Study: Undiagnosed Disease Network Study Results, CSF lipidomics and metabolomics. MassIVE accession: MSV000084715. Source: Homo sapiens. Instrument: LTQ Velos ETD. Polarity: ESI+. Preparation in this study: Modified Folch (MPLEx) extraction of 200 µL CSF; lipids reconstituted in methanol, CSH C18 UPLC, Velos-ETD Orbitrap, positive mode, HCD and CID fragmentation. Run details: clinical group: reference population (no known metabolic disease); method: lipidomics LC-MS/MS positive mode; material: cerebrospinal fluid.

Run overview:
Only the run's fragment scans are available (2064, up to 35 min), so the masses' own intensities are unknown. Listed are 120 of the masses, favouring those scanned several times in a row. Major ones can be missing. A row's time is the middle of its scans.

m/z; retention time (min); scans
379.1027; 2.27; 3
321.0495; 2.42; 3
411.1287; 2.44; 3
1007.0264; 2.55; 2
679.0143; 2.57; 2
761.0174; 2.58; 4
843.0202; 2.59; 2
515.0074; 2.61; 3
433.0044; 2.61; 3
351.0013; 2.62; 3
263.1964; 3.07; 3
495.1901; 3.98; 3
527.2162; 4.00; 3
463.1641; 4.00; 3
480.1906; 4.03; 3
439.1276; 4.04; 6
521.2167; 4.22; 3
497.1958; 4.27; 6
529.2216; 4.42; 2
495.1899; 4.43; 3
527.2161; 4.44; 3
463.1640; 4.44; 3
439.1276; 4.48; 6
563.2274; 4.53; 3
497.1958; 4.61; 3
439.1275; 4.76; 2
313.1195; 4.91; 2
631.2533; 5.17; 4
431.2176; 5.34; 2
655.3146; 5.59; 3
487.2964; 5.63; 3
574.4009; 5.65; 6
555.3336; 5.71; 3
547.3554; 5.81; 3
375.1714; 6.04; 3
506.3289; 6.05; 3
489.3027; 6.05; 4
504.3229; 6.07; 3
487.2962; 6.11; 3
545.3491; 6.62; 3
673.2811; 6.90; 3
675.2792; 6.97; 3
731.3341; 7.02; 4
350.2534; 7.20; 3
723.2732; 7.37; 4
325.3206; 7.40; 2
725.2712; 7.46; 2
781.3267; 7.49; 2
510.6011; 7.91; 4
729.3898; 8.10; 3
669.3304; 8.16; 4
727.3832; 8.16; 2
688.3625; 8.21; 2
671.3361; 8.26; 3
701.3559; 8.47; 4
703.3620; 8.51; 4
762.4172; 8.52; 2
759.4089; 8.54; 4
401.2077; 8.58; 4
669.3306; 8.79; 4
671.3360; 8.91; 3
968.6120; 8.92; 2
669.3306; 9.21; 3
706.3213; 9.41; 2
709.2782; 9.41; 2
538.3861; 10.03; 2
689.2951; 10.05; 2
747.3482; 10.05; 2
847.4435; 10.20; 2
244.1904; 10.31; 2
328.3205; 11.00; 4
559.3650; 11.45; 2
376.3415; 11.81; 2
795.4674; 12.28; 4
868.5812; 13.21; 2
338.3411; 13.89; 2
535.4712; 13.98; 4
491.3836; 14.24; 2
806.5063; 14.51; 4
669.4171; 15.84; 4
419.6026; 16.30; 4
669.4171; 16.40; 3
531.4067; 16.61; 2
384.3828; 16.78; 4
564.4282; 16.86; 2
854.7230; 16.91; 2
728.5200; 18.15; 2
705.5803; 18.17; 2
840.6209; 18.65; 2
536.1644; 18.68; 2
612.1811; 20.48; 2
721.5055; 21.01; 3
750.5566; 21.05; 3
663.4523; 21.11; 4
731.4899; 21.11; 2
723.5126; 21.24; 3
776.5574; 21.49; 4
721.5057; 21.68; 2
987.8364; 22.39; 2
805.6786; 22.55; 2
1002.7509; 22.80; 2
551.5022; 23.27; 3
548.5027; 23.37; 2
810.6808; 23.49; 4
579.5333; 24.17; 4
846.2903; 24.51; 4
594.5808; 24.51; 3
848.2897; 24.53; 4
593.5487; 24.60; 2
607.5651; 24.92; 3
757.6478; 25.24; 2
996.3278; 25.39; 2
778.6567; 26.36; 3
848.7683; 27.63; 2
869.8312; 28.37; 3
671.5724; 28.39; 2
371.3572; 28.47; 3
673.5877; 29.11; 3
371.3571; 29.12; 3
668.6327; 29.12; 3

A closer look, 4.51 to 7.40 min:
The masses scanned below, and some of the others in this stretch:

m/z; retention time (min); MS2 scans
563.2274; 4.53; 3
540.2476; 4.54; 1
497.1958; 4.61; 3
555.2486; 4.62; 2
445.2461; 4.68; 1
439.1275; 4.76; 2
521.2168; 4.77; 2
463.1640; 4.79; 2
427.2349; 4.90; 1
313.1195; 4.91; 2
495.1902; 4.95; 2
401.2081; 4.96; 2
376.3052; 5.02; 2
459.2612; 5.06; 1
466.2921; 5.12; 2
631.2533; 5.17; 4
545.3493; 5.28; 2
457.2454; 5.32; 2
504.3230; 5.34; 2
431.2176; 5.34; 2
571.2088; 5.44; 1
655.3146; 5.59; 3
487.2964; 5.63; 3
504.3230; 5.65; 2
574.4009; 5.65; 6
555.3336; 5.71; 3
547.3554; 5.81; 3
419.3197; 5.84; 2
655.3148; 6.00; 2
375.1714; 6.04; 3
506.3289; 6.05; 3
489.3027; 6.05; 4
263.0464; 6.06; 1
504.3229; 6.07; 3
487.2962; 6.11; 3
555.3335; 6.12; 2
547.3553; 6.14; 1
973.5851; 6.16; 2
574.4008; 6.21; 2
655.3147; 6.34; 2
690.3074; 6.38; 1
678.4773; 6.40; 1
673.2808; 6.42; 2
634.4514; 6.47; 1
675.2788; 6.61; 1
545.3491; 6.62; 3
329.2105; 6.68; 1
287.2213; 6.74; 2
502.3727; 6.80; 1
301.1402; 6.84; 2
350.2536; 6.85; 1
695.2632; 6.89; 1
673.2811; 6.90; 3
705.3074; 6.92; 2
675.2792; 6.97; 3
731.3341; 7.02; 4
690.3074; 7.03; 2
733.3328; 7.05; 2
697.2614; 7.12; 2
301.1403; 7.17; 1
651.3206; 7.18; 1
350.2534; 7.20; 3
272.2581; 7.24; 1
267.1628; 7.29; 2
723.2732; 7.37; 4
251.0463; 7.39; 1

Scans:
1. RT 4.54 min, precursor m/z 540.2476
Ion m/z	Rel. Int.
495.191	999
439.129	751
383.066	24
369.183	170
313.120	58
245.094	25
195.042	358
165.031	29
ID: Ranked ion formulas (unconfirmed): C23H44NO9P2+, score 0.45; C28H40NNaO6P+, score 0.16. Precursor loses C2H7N to 495.191.

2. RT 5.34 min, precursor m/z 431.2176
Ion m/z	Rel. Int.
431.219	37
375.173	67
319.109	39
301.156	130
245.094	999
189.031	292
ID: Ranked ion formulas (unconfirmed): C21H36O7P+, score 0.37; C26H32NaO4+, score 0.08.

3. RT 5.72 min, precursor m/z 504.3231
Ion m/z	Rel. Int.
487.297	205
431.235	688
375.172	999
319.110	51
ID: Ion formula probably C29H47NO4P+.
Peak formulas, by exact mass: m/z 487.297 C29H44O4P+ (loss of NH3) | m/z 431.235 C25H36O4P+ (loss of C4H11N) | m/z 375.172 C21H28O4P+ | m/z 319.110 C17H20O4P+
Chance of each structure for C29H43O4P [M+NH4]+: CC(C)(C)c1cc2c(c(C(C)(C)C)c1)OP(=O)(O)Oc1c(cc(C(C)(C)C)cc1C(C)(C)C)C2 0.47 | other 0.53

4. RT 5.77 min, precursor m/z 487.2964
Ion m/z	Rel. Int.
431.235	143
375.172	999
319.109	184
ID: [M+H]+ of C29H43O4P; best candidate, uncertain: CC(C)(C)c1cc2c(c(C(C)(C)C)c1)OP(=O)(O)Oc1c(cc(C(C)(C)C)cc1C(C)(C)C)C2.
Peak formulas, by exact mass: m/z 431.235 C25H36O4P+ (loss of C4H8) | m/z 375.172 C21H28O4P+ | m/z 319.109 C17H20O4P+
Chance of each structure for C29H43O4P [M+H]+: CC(C)(C)c1cc2c(c(C(C)(C)C)c1)OP(=O)(O)Oc1c(cc(C(C)(C)C)cc1C(C)(C)C)C2 0.54 | CC(C)(C)c1ccc2c(C(C)(C)C)c1Cc1c(C(C)(C)C)ccc(c1C(C)(C)C)OP(=O)(O)O2 0.04 | COP1(=O)Oc2c(cc(C(C)(C)C)cc2C(C)(C)C)-c2cc(C(C)(C)C)cc(C(C)(C)C)c2O1 0.04 | CC(C)(C)c1cc2c(c(C(C)(C)C)c1)Cc1c(cc(C(C)(C)C)cc1C(C)(C)C)OP(=O)(O)O2 0.04 | other 0.34

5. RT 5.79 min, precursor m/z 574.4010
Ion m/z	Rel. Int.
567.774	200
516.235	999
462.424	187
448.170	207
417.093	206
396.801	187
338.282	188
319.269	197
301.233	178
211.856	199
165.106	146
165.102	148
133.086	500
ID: By mass alone: 165.102 C9H13N2O+, 133.086 C6H13O3+. Possible markers: 133.086 (polyethylene glycol unit).

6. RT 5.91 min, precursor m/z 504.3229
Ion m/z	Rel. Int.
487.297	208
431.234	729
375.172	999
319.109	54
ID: Ion formula probably C29H47NO4P+.
Peak formulas, by exact mass: m/z 487.297 C29H44O4P+ (loss of NH3) | m/z 431.234 C25H36O4P+ (loss of C4H11N) | m/z 375.172 C21H28O4P+ | m/z 319.109 C17H20O4P+
Chance of each structure for C29H43O4P [M+NH4]+: CC(C)(C)c1cc2c(c(C(C)(C)C)c1)OP(=O)(O)Oc1c(cc(C(C)(C)C)cc1C(C)(C)C)C2 0.47 | other 0.53

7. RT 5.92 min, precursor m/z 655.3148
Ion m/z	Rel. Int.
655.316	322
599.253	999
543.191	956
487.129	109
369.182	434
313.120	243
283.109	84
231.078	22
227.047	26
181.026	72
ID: Ranked ion formulas (unconfirmed): C33H53O9P2+, score 0.27. Precursor loses C4H8 to 599.253.

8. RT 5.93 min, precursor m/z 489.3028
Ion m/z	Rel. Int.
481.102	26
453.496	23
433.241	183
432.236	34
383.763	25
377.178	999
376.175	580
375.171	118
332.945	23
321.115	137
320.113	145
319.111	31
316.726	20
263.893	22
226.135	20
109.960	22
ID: Ion formula probably C29H44O4P+. The selected precursor is its M+2 isotope peak.

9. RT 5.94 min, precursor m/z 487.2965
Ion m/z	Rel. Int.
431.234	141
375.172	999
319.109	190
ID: [M+H]+ of C29H43O4P; best candidate, uncertain: CC(C)(C)c1cc2c(c(C(C)(C)C)c1)OP(=O)(O)Oc1c(cc(C(C)(C)C)cc1C(C)(C)C)C2.
Peak formulas, by exact mass: m/z 431.234 C25H36O4P+ (loss of C4H8) | m/z 375.172 C21H28O4P+ | m/z 319.109 C17H20O4P+
Chance of each structure for C29H43O4P [M+H]+: CC(C)(C)c1cc2c(c(C(C)(C)C)c1)OP(=O)(O)Oc1c(cc(C(C)(C)C)cc1C(C)(C)C)C2 0.54 | CC(C)(C)c1ccc2c(C(C)(C)C)c1Cc1c(C(C)(C)C)ccc(c1C(C)(C)C)OP(=O)(O)O2 0.04 | COP1(=O)Oc2c(cc(C(C)(C)C)cc2C(C)(C)C)-c2cc(C(C)(C)C)cc(C(C)(C)C)c2O1 0.04 | CC(C)(C)c1cc2c(c(C(C)(C)C)c1)Cc1c(cc(C(C)(C)C)cc1C(C)(C)C)OP(=O)(O)O2 0.04 | other 0.34

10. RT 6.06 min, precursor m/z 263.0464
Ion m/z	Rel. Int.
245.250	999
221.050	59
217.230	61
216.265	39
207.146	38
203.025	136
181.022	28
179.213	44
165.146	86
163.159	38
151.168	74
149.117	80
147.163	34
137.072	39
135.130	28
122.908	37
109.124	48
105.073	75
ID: Precursor loses C2H4O2 to 203.025.

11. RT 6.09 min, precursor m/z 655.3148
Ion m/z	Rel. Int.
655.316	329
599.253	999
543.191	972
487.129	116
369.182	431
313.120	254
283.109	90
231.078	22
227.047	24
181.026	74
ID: Ranked ion formulas (unconfirmed): C33H53O9P2+, score 0.27. Precursor loses C4H8 to 599.253.

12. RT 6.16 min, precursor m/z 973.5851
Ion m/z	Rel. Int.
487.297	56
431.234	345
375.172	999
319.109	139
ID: This mass peaks at the same time as that of scan 9, and together they fit one molecule, C29H43O4P, as [M+H]+ there and [2M+H]+ here. That would make the ion C58H87O8P2+.
Peak formulas, by exact mass: m/z 487.297 C29H44O4P+ | m/z 431.234 C25H36O4P+ | m/z 375.172 C21H28O4P+ | m/z 319.109 C17H20O4P+

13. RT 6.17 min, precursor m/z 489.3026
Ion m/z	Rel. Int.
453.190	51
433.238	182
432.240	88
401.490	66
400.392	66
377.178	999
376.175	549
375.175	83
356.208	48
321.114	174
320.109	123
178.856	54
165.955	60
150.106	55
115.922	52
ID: Ion formula probably C29H44O4P+. The selected precursor is its M+2 isotope peak.

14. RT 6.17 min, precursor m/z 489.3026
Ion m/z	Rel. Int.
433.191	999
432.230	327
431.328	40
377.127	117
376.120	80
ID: Ion formula probably C29H44O4P+. The selected precursor is its M+2 isotope peak.

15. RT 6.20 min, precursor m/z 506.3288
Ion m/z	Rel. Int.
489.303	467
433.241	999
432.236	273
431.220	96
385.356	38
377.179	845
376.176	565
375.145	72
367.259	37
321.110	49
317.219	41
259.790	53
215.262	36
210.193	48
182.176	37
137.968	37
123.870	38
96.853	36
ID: Ion formula probably C29H47NO4P+. The selected precursor is its M+2 isotope peak.

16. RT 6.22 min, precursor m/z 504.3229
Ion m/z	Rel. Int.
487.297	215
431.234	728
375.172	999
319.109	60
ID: This mass peaks at the same time as that of scan 9, and the two masses fit one molecule, C29H43O4P, as [M+H]+ there and [M+NH4]+ here. So this ion is probably C29H47NO4P+.
Peak formulas, by exact mass: m/z 487.297 C29H44O4P+ (loss of NH3) | m/z 431.234 C25H36O4P+ (loss of C4H11N) | m/z 375.172 C21H28O4P+ | m/z 319.109 C17H20O4P+
Chance of each structure for C29H43O4P [M+NH4]+: CC(C)(C)c1cc2c(c(C(C)(C)C)c1)OP(=O)(O)Oc1c(cc(C(C)(C)C)cc1C(C)(C)C)C2 0.47 | other 0.53

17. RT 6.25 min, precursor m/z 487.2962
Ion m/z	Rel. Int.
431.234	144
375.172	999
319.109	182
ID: [M+H]+ of C29H43O4P; best candidate, uncertain: CC(C)(C)c1cc2c(c(C(C)(C)C)c1)OP(=O)(O)Oc1c(cc(C(C)(C)C)cc1C(C)(C)C)C2. Class: Organic phosphoric acids and derivatives.
Peak formulas, by exact mass: m/z 431.234 C25H36O4P+ (loss of C4H8) | m/z 375.172 C21H28O4P+ | m/z 319.109 C17H20O4P+
Chance of each structure for C29H43O4P [M+H]+: CC(C)(C)c1cc2c(c(C(C)(C)C)c1)OP(=O)(O)Oc1c(cc(C(C)(C)C)cc1C(C)(C)C)C2 0.54 | CC(C)(C)c1ccc2c(C(C)(C)C)c1Cc1c(C(C)(C)C)ccc(c1C(C)(C)C)OP(=O)(O)O2 0.04 | COP1(=O)Oc2c(cc(C(C)(C)C)cc2C(C)(C)C)-c2cc(C(C)(C)C)cc(C(C)(C)C)c2O1 0.04 | CC(C)(C)c1cc2c(c(C(C)(C)C)c1)Cc1c(cc(C(C)(C)C)cc1C(C)(C)C)OP(=O)(O)O2 0.04 | other 0.34

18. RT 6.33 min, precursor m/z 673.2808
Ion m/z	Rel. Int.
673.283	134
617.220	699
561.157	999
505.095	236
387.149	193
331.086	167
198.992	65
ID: Ranked ion formulas (unconfirmed): C33H46NaO13+, score 0.50. The first would be C33H46O13 as [M+Na]+. Assuming C33H46NaO13+: fragment formulas: 617.220 C29H38NaO13+, 561.157 C25H30NaO13+, 505.095 C21H22NaO13+, 387.149 C14H27O12+, 331.086 C10H19O12+. Precursor loses C4H8 to 617.220.

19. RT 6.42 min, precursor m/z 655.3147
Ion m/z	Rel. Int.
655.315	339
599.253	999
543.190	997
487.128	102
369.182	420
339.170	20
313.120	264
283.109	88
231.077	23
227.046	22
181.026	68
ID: Ranked ion formulas (unconfirmed): C40H44N2NaO5+, score 0.23. Precursor loses C4H8 to 599.253.

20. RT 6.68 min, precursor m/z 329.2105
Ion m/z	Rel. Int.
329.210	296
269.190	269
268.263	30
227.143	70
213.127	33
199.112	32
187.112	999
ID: Ion formula C21H29O3+; adduct and structure open. Class: Prenol lipids.
Peak formulas, by exact mass: m/z 329.210 C21H29O3+ precursor | m/z 269.190 C19H25O+ (loss of C2H4O2) | m/z 227.143 C16H19O+ | m/z 187.112 C13H15O+

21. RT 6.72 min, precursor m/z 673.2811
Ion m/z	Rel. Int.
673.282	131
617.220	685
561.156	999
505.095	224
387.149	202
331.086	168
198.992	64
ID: Ranked ion formulas (unconfirmed): C33H46NaO13+, score 0.54. The first would be C33H46O13 as [M+Na]+. Assuming C33H46NaO13+: assigned product ions: 617.220 C29H38NaO13+, 561.156 C25H30NaO13+, 505.095 C21H22NaO13+, 387.149 C14H27O12+, 331.086 C10H19O12+. Precursor loses C4H8 to 617.220.

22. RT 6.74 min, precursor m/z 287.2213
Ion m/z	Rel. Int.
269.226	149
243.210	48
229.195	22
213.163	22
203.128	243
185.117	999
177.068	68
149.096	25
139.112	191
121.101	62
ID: Ion C16H31O4+, likely [M+H]+ of C16H30O4; structure open. Class: Fatty Acyls.
Peak formulas, by exact mass: m/z 203.128 C10H19O4+ (loss of C6H12) | m/z 185.117 C10H17O3+ | m/z 139.112 C9H15O+ | m/z 121.101 C9H13+
Chance of each structure for C16H30O4 [M+H]+: Diisopropyl sebacate, CC(C)OC(=O)CCCCCCCCC(=O)OC(C)C 0.24 | other 0.76

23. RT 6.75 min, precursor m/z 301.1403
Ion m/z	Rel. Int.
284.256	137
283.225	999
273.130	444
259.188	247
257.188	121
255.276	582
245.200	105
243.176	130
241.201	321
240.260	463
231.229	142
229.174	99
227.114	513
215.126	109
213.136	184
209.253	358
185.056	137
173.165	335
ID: Ion formula probably C16H22NaO4+.

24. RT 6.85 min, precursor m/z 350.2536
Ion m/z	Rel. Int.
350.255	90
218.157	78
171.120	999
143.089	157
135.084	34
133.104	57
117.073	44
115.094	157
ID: Ranked ion formulas (unconfirmed): C18H40NOS2+, score 0.20.

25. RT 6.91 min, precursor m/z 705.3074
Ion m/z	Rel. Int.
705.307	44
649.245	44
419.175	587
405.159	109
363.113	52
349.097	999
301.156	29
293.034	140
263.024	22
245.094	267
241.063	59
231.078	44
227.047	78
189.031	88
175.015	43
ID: Ranked ion formulas (unconfirmed): C29H54O17P+, score 0.36; C34H50NaO14+, score 0.27.

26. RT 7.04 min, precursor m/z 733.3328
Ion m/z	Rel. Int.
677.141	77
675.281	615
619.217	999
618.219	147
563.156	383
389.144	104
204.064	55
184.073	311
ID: Ranked ion formulas (unconfirmed): C41H53N2O6S2+, score 0.40.

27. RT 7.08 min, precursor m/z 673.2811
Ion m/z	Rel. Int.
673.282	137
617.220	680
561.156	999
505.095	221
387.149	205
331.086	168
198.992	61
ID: Ranked ion formulas (unconfirmed): C33H46NaO13+, score 0.53. The first would be C33H46O13 as [M+Na]+. Assuming C33H46NaO13+: assigned product ions: 617.220 C29H38NaO13+, 561.156 C25H30NaO13+, 505.095 C21H22NaO13+, 387.149 C14H27O12+, 331.086 C10H19O12+. Precursor loses C4H8 to 617.220.

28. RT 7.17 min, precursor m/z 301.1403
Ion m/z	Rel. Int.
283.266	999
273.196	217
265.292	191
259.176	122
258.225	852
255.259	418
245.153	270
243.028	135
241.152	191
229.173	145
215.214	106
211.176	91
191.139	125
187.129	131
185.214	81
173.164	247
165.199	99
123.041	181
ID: Ion formula C16H22NaO4+; adduct and structure open. Another ion of the same compound would help confirm this.

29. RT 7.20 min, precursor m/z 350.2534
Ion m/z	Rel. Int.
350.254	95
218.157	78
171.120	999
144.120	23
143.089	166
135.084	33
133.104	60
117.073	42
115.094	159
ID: Ranked ion formulas (unconfirmed): C18H40NOS2+, score 0.12.

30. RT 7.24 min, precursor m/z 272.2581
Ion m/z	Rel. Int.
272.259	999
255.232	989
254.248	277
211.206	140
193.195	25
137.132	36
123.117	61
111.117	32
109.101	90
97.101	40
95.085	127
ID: C16H33NO2, [M+H]+: Myristoyl Ethanolamide or an isomer (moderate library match). CCCCCCCCCCCCCC(=O)NCCO Lipid shorthand: NAE 14:0. Chain isomers are possible. Class: Organic nitrogen compounds / Organonitrogen compounds.
Peak formulas, by exact mass: m/z 272.259 C16H34NO2+ precursor | m/z 255.232 C16H31O2+ (loss of NH3) | m/z 254.248 C16H32NO+ (loss of H2O) | m/z 211.206 C14H27O+ (loss of C2H7NO) | m/z 123.117 C9H15+ | m/z 111.117 C8H15+ | m/z 109.101 C8H13+ | m/z 97.101 C7H13+ | m/z 95.085 C7H11+

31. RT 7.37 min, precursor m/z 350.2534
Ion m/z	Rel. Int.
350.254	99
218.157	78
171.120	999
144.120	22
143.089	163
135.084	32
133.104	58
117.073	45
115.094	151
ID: Ranked ion formulas (unconfirmed): C18H40NOS2+, score 0.16.

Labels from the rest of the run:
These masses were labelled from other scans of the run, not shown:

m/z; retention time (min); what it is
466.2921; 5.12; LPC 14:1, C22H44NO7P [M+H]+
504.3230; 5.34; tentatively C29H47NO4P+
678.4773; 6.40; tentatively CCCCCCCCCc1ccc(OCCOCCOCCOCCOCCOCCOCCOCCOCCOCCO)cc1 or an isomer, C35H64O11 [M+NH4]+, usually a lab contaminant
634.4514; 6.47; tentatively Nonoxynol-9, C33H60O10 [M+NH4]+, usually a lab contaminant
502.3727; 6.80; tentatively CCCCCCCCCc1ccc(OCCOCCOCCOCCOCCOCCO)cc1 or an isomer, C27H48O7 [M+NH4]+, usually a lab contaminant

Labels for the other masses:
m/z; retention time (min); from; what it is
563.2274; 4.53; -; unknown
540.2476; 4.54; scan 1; unknown
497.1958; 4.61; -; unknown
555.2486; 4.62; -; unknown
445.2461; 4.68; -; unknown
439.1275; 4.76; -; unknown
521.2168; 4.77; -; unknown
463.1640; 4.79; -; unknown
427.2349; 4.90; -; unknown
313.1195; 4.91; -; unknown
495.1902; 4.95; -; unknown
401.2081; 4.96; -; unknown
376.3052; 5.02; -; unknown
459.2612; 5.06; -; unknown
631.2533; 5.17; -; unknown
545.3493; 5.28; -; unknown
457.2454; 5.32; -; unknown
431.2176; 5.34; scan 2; unknown
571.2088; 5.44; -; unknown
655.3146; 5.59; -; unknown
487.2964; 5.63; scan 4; tentatively CC(C)(C)c1cc2c(c(C(C)(C)C)c1)OP(=O)(O)Oc1c(cc(C(C)(C)C)cc1C(C)(C)C)C2, C29H43O4P [M+H]+, usually a lab contaminant
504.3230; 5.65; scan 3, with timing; probably [M+NH4]+ of the molecule that gives 487.2964 (C29H43O4P), usually a lab contaminant
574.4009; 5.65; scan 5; unknown
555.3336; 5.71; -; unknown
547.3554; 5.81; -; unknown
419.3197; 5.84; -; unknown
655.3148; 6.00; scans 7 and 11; unknown
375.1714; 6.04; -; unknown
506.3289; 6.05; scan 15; perhaps an isotope peak of C29H47NO4P+
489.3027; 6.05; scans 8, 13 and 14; perhaps an isotope peak of C29H44O4P+
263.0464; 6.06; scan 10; unknown
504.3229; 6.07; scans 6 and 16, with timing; probably [M+NH4]+ of the molecule that gives 487.2962 (C29H43O4P), usually a lab contaminant
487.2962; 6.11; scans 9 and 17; tentatively CC(C)(C)c1cc2c(c(C(C)(C)C)c1)OP(=O)(O)Oc1c(cc(C(C)(C)C)cc1C(C)(C)C)C2, C29H43O4P [M+H]+, usually a lab contaminant
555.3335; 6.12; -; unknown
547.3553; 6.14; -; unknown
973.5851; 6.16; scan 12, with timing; probably [2M+H]+ of the molecule that gives 487.2962 (C29H43O4P), usually a lab contaminant
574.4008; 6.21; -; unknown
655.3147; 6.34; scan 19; unknown
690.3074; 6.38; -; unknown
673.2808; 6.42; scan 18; unknown
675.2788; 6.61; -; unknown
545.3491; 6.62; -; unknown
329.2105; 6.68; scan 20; C21H29O3+
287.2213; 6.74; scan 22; probably C16H30O4 [M+H]+
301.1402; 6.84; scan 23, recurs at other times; tentatively C16H22NaO4+ (perhaps background, or a peak's tail)
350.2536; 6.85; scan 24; unknown
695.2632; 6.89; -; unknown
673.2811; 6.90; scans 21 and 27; unknown
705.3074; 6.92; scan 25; unknown
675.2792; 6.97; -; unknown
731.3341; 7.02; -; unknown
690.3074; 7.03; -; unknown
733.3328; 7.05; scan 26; unknown
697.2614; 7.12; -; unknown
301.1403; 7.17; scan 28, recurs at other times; probably C16H22NaO4+ (perhaps background, or a peak's tail)
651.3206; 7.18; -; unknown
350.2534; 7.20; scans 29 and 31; unknown
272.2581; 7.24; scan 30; tentatively Myristoyl Ethanolamide or an isomer, C16H33NO2 [M+H]+
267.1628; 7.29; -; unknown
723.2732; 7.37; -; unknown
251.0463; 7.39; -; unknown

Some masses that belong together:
- At 5.63 min, 2 masses probably come from one molecule, tentatively CC(C)(C)c1cc2c(c(C(C)(C)C)c1)OP(=O)(O)Oc1c(cc(C(C)(C)C)cc1C(C)(C)C)C2 (C29H43O4P), usually a lab contaminant: 487.2964 [M+H]+ and 504.3230 [M+NH4]+.
- At 6.11 min, 3 masses probably come from one molecule, tentatively CC(C)(C)c1cc2c(c(C(C)(C)C)c1)OP(=O)(O)Oc1c(cc(C(C)(C)C)cc1C(C)(C)C)C2 (C29H43O4P), usually a lab contaminant: 487.2962 [M+H]+, 504.3229 [M+NH4]+ and 973.5851 [2M+H]+.